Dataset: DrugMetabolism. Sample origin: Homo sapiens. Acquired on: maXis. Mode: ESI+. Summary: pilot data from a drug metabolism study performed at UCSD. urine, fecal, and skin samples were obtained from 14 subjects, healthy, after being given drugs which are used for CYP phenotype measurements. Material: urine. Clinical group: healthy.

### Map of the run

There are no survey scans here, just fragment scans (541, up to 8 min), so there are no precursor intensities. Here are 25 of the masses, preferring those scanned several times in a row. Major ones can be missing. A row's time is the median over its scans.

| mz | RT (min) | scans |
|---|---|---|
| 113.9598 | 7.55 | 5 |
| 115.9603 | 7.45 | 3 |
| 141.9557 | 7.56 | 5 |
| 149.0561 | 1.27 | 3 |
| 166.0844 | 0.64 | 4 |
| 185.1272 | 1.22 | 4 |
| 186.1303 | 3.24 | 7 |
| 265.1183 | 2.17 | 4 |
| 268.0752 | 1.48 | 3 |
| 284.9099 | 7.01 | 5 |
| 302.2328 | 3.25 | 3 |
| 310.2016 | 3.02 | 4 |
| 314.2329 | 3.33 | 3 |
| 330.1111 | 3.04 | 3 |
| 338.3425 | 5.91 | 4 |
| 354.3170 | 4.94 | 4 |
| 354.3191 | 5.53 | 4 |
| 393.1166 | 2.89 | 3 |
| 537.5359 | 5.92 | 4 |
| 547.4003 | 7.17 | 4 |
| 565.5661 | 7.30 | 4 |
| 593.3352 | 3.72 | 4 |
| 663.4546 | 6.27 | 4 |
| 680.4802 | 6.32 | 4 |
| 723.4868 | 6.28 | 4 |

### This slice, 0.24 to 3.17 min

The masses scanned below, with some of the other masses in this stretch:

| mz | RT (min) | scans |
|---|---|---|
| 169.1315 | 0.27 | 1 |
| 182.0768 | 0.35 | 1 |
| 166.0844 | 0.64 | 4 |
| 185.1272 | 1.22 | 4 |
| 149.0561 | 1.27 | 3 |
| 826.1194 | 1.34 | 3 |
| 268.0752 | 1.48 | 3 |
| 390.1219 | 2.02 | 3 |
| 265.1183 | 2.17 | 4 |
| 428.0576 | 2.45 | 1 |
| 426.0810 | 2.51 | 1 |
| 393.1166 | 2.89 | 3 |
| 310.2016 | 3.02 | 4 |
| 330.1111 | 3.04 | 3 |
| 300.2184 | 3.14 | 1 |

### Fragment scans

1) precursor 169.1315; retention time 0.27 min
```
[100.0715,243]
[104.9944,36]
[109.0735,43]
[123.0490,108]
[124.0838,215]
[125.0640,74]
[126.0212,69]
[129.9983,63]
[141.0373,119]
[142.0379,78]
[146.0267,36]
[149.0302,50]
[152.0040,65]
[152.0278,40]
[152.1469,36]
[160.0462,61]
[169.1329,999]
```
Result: Ion formula C9H17N2O+; adduct and structure open. This scan alone may not settle the call.

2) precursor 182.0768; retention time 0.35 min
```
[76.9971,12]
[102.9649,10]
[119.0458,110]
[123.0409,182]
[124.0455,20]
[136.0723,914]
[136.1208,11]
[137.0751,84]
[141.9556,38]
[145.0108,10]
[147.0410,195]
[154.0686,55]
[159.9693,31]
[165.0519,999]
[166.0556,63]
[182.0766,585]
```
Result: Tentative composition C7H13NNaO3+. This scan alone may not settle the call.
Assigned peaks: 119.0458 C6H8NaO+ loss of CH5NO2; 123.0409 C5H8NaO2+ loss of C2H5NO; 136.0723 C6H11NNaO+ loss of CH2O2; 165.0519 C7H10NaO3+ loss of NH3; 182.0766 precursor

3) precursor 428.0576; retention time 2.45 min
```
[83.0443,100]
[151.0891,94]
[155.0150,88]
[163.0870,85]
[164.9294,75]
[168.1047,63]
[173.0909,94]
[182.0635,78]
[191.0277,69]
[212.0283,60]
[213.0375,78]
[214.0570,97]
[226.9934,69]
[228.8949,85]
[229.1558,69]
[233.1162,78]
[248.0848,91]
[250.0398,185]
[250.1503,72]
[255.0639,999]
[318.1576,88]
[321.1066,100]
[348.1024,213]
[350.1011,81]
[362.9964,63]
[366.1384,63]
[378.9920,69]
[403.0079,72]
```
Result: Precursor loses SO3 to 348.1024. Formula candidates: C16H18N3O7S2+, score 0.09. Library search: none.

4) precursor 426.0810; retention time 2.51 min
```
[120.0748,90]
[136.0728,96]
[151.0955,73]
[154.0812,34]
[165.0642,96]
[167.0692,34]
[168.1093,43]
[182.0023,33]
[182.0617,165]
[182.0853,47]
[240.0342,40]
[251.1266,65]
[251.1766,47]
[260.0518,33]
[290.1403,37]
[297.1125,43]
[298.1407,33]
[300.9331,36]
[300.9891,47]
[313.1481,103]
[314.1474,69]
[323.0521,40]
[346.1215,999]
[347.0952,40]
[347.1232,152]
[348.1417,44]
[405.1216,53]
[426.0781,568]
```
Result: C17H20N3O6S2+; most likely C17H19N3O6S2 as [M+H]+. No structure assigned. This scan alone may not settle the call.
Assigned peaks: 120.0748 C3H10N3O2+; 165.0642 C8H9N2O2+; 182.0617 C9H12NOS+; 240.0342 C7H14NO4S2+ loss of C10H6N2O2; 251.1266 C14H19O4+ loss of C3HN3O2S2; 314.1474 C17H20N3O3+ loss of O3S2; 323.0521 C14H15N2O3S2+ loss of C3H5NO3; 346.1215 C17H20N3O3S+ loss of SO3; 426.0781 precursor

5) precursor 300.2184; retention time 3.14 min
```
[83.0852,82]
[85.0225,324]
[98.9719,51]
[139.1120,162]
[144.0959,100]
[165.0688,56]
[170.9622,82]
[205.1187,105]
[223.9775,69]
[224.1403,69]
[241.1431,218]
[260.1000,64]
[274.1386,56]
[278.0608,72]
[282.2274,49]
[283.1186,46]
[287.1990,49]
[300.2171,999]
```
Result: Tentative composition C16H30NO4+. This scan alone may not settle the call.

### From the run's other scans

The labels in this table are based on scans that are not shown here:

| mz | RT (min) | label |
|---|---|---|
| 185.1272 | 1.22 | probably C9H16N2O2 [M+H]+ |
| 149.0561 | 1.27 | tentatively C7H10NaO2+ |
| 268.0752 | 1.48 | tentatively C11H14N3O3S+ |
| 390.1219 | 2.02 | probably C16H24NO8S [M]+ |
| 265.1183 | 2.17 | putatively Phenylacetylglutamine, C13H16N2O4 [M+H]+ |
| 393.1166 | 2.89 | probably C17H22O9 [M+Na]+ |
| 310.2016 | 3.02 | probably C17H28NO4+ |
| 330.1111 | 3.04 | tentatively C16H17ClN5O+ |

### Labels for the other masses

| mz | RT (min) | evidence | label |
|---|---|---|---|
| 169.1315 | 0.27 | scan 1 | probably C9H17N2O+ |
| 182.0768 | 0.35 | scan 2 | tentatively C7H13NNaO3+ |
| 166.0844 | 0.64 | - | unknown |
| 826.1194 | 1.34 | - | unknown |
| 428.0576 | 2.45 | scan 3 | unknown |
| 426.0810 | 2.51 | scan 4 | probably C17H19N3O6S2 [M+H]+ |
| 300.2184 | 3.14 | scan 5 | tentatively C16H30NO4+ |